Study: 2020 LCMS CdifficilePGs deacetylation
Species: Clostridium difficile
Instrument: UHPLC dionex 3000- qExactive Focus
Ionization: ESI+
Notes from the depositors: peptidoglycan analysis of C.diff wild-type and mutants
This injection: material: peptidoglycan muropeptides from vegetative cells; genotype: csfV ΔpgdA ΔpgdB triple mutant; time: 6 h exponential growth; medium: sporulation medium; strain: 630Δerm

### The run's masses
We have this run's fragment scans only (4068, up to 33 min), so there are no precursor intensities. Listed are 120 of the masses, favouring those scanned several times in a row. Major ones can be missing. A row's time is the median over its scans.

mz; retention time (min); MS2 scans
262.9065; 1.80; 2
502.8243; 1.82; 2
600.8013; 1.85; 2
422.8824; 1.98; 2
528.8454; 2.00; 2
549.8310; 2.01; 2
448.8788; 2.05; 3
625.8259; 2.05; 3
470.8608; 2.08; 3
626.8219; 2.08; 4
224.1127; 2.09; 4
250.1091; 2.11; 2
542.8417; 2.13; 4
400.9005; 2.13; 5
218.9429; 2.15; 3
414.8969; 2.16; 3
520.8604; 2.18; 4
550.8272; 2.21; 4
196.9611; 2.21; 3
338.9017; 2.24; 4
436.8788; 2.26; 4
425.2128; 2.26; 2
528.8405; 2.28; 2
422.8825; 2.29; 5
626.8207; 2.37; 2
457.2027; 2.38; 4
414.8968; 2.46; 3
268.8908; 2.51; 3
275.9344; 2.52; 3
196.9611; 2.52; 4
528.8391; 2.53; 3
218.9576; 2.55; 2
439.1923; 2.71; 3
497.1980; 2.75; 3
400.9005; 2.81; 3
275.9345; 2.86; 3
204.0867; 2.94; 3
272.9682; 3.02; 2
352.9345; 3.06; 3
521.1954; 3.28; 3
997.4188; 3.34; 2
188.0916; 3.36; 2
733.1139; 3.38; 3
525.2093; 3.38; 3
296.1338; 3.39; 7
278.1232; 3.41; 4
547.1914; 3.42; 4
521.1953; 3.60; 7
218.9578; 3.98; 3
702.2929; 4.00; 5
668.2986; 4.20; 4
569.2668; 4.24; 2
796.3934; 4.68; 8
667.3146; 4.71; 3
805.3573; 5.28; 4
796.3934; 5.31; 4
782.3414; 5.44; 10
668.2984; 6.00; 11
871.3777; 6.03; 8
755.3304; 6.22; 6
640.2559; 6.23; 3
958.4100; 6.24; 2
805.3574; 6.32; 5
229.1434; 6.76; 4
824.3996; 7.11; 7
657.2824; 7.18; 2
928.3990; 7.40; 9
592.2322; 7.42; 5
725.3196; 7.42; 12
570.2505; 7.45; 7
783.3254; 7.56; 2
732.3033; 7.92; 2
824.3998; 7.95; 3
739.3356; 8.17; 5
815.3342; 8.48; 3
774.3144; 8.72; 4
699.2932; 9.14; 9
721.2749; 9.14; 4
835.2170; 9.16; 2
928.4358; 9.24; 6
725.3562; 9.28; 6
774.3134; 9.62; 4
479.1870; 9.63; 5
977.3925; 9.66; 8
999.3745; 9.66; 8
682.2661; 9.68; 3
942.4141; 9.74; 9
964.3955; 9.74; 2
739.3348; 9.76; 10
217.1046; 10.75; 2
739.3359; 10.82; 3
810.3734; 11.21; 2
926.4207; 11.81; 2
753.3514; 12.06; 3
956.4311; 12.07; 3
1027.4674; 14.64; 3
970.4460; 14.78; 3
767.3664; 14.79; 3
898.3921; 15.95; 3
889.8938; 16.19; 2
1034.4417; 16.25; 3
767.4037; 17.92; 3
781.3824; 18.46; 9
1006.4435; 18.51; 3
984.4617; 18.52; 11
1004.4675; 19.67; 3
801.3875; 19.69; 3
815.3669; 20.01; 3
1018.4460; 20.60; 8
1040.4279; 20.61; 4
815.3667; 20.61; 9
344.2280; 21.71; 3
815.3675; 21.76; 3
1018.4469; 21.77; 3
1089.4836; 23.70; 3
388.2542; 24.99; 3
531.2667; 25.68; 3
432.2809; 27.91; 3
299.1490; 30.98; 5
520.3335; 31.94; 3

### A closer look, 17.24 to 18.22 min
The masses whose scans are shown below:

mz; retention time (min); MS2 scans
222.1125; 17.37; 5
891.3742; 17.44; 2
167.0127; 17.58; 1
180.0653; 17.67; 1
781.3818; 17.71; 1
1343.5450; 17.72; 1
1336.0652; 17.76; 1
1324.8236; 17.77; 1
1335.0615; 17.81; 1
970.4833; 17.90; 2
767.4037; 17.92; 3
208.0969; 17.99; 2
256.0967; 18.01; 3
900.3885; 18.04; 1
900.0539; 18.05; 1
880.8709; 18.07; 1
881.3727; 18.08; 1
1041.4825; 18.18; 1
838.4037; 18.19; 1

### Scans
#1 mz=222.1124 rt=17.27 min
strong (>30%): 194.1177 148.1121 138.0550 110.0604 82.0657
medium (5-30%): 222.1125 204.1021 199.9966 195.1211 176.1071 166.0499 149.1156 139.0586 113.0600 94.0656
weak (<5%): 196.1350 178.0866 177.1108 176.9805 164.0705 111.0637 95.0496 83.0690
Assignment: C12H16NO3+; most likely C12H15NO3 as [M+H]+. No structure assigned. Estimated probability 0.82.
Annotated peaks:
- 222.1125: C12H16NO3+ (precursor)
- 204.1021: C12H14NO2+ (H2O lost)
- 194.1177: C11H16NO2+ (CO lost)
- 176.1071: C11H14NO+ (CH2O2 lost)
- 166.0499: C8H8NO3+ (C4H8 lost)
- 148.1121: C10H14N+ (C2H2O3 lost)
- 138.0550: C7H8NO2+ (C5H8O lost)
- 113.0600: C6H9O2+ (C6H7NO lost)
- 110.0604: C6H8NO+ (C6H8O2 lost)
- 95.0496: C6H7O+ (C6H9NO2 lost)
- 94.0656: C6H8N+ (C6H8O3 lost)
- 82.0657: C5H8N+ (C7H8O3 lost)

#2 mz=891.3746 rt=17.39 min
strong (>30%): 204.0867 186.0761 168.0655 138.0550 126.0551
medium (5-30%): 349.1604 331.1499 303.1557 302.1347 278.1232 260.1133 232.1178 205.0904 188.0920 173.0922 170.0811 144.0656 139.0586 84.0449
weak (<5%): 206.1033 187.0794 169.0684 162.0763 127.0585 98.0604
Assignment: Low-mass fragments fit 173.0922 C7H13N2O3+, 170.0811 C8H12NO3+, 168.0655 C8H10NO3+, 144.0656 C6H10NO3+, 138.0550 C7H8NO2+, 126.0551 C6H8NO2+, 84.0449 C4H6NO+.

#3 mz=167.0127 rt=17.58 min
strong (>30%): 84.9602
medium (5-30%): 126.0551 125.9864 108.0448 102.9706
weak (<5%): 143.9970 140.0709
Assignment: Likely calcium adduct ion: CaC5H7N2O2+. Estimated probability 0.89.

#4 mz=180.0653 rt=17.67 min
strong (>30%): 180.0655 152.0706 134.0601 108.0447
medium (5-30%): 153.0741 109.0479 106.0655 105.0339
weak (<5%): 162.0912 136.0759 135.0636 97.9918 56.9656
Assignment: C9H10NO3+; most likely C9H9NO3 as [M+H]+. No structure assigned. Estimated probability 0.90.
Annotated peaks:
- 180.0655: C9H10NO3+ (precursor)
- 152.0706: C8H10NO2+ (CO lost)
- 136.0759: C8H10NO+ (CO2 lost)
- 134.0601: C8H8NO+ (CH2O2 lost)
- 108.0447: C6H6NO+ (C3H4O2 lost)
- 106.0655: C7H8N+ (C2H2O3 lost)
- 105.0339: C7H5O+ (C2H5NO2 lost)

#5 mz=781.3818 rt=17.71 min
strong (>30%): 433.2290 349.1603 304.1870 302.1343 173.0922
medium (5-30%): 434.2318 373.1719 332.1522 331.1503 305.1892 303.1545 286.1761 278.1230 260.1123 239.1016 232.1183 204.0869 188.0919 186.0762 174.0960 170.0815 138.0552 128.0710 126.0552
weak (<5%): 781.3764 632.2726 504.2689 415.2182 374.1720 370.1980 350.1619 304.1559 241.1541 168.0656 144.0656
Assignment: Low-mass fragments fit 173.0922 C7H13N2O3+, 170.0815 C8H12NO3+, 138.0552 C7H8NO2+, 128.0710 C6H10NO2+, 126.0552 C6H8NO2+.

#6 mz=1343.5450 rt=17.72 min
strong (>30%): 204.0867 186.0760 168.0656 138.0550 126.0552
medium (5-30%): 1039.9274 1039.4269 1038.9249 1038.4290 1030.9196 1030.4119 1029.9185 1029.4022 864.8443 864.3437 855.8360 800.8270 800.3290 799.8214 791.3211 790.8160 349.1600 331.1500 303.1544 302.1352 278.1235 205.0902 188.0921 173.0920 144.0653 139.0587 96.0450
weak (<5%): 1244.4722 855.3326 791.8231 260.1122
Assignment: Low-mass fragments fit 173.0920 C7H13N2O3+, 168.0656 C8H10NO3+, 144.0653 C6H10NO3+, 138.0550 C7H8NO2+, 126.0552 C6H8NO2+, 96.0450 C5H6NO+.

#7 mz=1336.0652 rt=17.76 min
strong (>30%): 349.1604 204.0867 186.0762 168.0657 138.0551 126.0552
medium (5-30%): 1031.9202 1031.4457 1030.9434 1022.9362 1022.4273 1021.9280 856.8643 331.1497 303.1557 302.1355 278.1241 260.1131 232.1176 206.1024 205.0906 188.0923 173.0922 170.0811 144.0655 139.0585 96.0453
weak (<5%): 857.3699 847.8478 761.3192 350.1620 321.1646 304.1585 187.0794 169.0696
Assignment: Low-mass fragments fit 173.0922 C7H13N2O3+, 170.0811 C8H12NO3+, 168.0657 C8H10NO3+, 144.0655 C6H10NO3+, 138.0551 C7H8NO2+, 126.0552 C6H8NO2+.

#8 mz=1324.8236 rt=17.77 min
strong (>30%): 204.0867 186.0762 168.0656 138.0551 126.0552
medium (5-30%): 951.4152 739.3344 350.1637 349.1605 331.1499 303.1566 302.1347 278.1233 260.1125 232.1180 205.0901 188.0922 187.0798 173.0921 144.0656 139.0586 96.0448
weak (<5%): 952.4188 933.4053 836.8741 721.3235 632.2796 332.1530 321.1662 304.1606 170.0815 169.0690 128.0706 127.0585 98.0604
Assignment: Low-mass fragments fit 173.0921 C7H13N2O3+, 168.0656 C8H10NO3+, 144.0656 C6H10NO3+, 138.0551 C7H8NO2+, 126.0552 C6H8NO2+, 96.0448 C5H6NO+.

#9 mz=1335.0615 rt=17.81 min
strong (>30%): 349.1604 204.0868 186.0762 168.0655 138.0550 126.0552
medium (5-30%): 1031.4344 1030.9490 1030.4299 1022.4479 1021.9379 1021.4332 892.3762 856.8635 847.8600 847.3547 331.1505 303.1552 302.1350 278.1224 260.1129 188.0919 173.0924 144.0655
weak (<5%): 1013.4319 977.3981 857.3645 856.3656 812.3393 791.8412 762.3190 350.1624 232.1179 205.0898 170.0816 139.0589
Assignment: Low-mass fragments fit 173.0924 C7H13N2O3+, 168.0655 C8H10NO3+, 144.0655 C6H10NO3+, 138.0550 C7H8NO2+, 126.0552 C6H8NO2+.

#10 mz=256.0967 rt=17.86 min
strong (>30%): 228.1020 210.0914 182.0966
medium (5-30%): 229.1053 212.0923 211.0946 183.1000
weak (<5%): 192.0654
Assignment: Tentative composition C15H14NO3+. Estimated probability 0.77.
Annotated peaks:
- 228.1020: C14H14NO2+ (CO lost)
- 210.0914: C14H12NO+ (CH2O2 lost)
- 192.0654: C10H10NO3+ (C5H4 lost)
- 182.0966: C13H12N+ (C2H2O3 lost)

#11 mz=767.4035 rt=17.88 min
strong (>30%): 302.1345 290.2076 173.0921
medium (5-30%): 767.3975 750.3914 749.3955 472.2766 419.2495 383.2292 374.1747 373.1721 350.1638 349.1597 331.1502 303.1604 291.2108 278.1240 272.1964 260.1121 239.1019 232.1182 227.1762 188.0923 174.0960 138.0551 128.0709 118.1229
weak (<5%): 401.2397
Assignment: Low-mass fragments fit 173.0921 C7H13N2O3+, 138.0551 C7H8NO2+, 128.0709 C6H10NO2+, 118.1229 C6H16NO+.

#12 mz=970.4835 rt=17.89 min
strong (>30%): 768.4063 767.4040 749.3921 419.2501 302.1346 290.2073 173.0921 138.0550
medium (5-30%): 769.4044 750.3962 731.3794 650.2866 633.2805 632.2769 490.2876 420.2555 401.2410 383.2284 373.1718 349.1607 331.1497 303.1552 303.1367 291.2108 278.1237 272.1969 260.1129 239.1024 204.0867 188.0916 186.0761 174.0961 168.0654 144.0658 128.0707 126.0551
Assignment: Low-mass fragments fit 173.0921 C7H13N2O3+, 144.0658 C6H10NO3+, 138.0550 C7H8NO2+, 128.0707 C6H10NO2+, 126.0551 C6H8NO2+.

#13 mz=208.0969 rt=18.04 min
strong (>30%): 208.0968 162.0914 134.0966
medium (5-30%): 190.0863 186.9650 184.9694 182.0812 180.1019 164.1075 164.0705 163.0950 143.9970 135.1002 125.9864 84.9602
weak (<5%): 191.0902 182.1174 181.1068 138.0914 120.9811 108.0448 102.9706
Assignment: C11H14NO3+; most likely C11H13NO3 as [M+H]+. No structure assigned. Estimated probability 0.73.
Annotated peaks:
- 208.0968: C11H14NO3+ (precursor)
- 190.0863: C11H12NO2+ (H2O lost)
- 182.0812: C9H12NO3+ (C2H2 lost)
- 180.1019: C10H14NO2+ (CO lost)
- 164.1075: C10H14NO+ (CO2 lost)
- 164.0705: C9H10NO2+ (C2H4O lost)
- 162.0914: C10H12NO+ (CH2O2 lost)
- 134.0966: C9H12N+ (C2H2O3 lost)

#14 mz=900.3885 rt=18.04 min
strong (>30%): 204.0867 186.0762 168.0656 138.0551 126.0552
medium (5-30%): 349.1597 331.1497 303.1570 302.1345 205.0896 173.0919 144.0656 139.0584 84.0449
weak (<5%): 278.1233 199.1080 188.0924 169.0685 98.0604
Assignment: Low-mass fragments fit 173.0919 C7H13N2O3+, 168.0656 C8H10NO3+, 144.0656 C6H10NO3+, 138.0551 C7H8NO2+, 126.0552 C6H8NO2+, 84.0449 C4H6NO+.

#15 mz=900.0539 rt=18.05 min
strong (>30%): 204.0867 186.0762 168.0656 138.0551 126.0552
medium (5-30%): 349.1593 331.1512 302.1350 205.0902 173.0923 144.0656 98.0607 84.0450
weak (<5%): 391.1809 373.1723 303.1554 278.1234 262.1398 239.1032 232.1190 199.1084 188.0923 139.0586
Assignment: Low-mass fragments fit 173.0923 C7H13N2O3+, 168.0656 C8H10NO3+, 144.0656 C6H10NO3+, 138.0551 C7H8NO2+, 126.0552 C6H8NO2+, 98.0607 C5H8NO+, 84.0450 C4H6NO+.

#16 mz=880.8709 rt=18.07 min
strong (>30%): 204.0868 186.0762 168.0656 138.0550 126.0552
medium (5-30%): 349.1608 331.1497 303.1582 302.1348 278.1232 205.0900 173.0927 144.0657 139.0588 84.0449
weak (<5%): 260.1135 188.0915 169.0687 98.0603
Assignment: Low-mass fragments fit 173.0927 C7H13N2O3+, 168.0656 C8H10NO3+, 144.0657 C6H10NO3+, 138.0550 C7H8NO2+, 126.0552 C6H8NO2+, 84.0449 C4H6NO+.

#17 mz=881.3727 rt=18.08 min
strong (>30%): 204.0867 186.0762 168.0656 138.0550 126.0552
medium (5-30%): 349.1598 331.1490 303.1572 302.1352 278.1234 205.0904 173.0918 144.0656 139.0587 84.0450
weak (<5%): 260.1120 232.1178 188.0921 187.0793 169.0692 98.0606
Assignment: Low-mass fragments fit 173.0918 C7H13N2O3+, 168.0656 C8H10NO3+, 144.0656 C6H10NO3+, 138.0550 C7H8NO2+, 126.0552 C6H8NO2+, 84.0450 C4H6NO+.

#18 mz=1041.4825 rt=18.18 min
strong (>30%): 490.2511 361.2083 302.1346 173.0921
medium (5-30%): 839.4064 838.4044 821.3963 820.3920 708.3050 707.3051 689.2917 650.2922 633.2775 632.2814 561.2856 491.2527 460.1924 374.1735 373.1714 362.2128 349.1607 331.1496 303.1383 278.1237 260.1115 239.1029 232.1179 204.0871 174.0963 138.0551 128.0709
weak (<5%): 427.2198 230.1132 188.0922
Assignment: Low-mass fragments fit 173.0921 C7H13N2O3+, 138.0551 C7H8NO2+, 128.0709 C6H10NO2+.

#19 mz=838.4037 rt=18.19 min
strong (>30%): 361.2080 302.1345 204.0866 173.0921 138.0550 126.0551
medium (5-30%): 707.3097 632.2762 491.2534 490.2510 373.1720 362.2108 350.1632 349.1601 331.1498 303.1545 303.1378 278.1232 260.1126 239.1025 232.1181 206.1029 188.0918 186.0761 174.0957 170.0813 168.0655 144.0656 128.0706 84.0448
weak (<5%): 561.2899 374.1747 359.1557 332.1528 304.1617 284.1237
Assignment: Low-mass fragments fit 173.0921 C7H13N2O3+, 170.0813 C8H12NO3+, 168.0655 C8H10NO3+, 144.0656 C6H10NO3+, 138.0550 C7H8NO2+, 128.0706 C6H10NO2+, 126.0551 C6H8NO2+, 84.0448 C4H6NO+.

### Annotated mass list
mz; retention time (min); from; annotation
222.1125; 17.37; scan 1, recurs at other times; probably C12H15NO3 [M+H]+ (perhaps background, or a peak's tail)
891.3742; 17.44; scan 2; unknown
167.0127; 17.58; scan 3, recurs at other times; probably a calcium adduct ion (perhaps background, or a peak's tail)
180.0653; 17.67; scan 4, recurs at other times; probably C9H9NO3 [M+H]+ (perhaps background, or a peak's tail)
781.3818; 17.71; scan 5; unknown
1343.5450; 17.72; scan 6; unknown
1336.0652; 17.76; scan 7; unknown
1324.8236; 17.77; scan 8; unknown
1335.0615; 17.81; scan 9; unknown
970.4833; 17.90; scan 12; unknown
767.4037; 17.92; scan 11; unknown
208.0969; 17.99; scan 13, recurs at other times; probably C11H13NO3 [M+H]+ (perhaps background, or a peak's tail)
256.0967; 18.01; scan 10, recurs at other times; tentatively C15H14NO3+ (perhaps background, or a peak's tail)
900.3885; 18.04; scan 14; unknown
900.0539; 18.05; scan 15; unknown
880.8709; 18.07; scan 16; unknown
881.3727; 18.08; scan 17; unknown
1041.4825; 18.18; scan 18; unknown
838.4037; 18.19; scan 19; unknown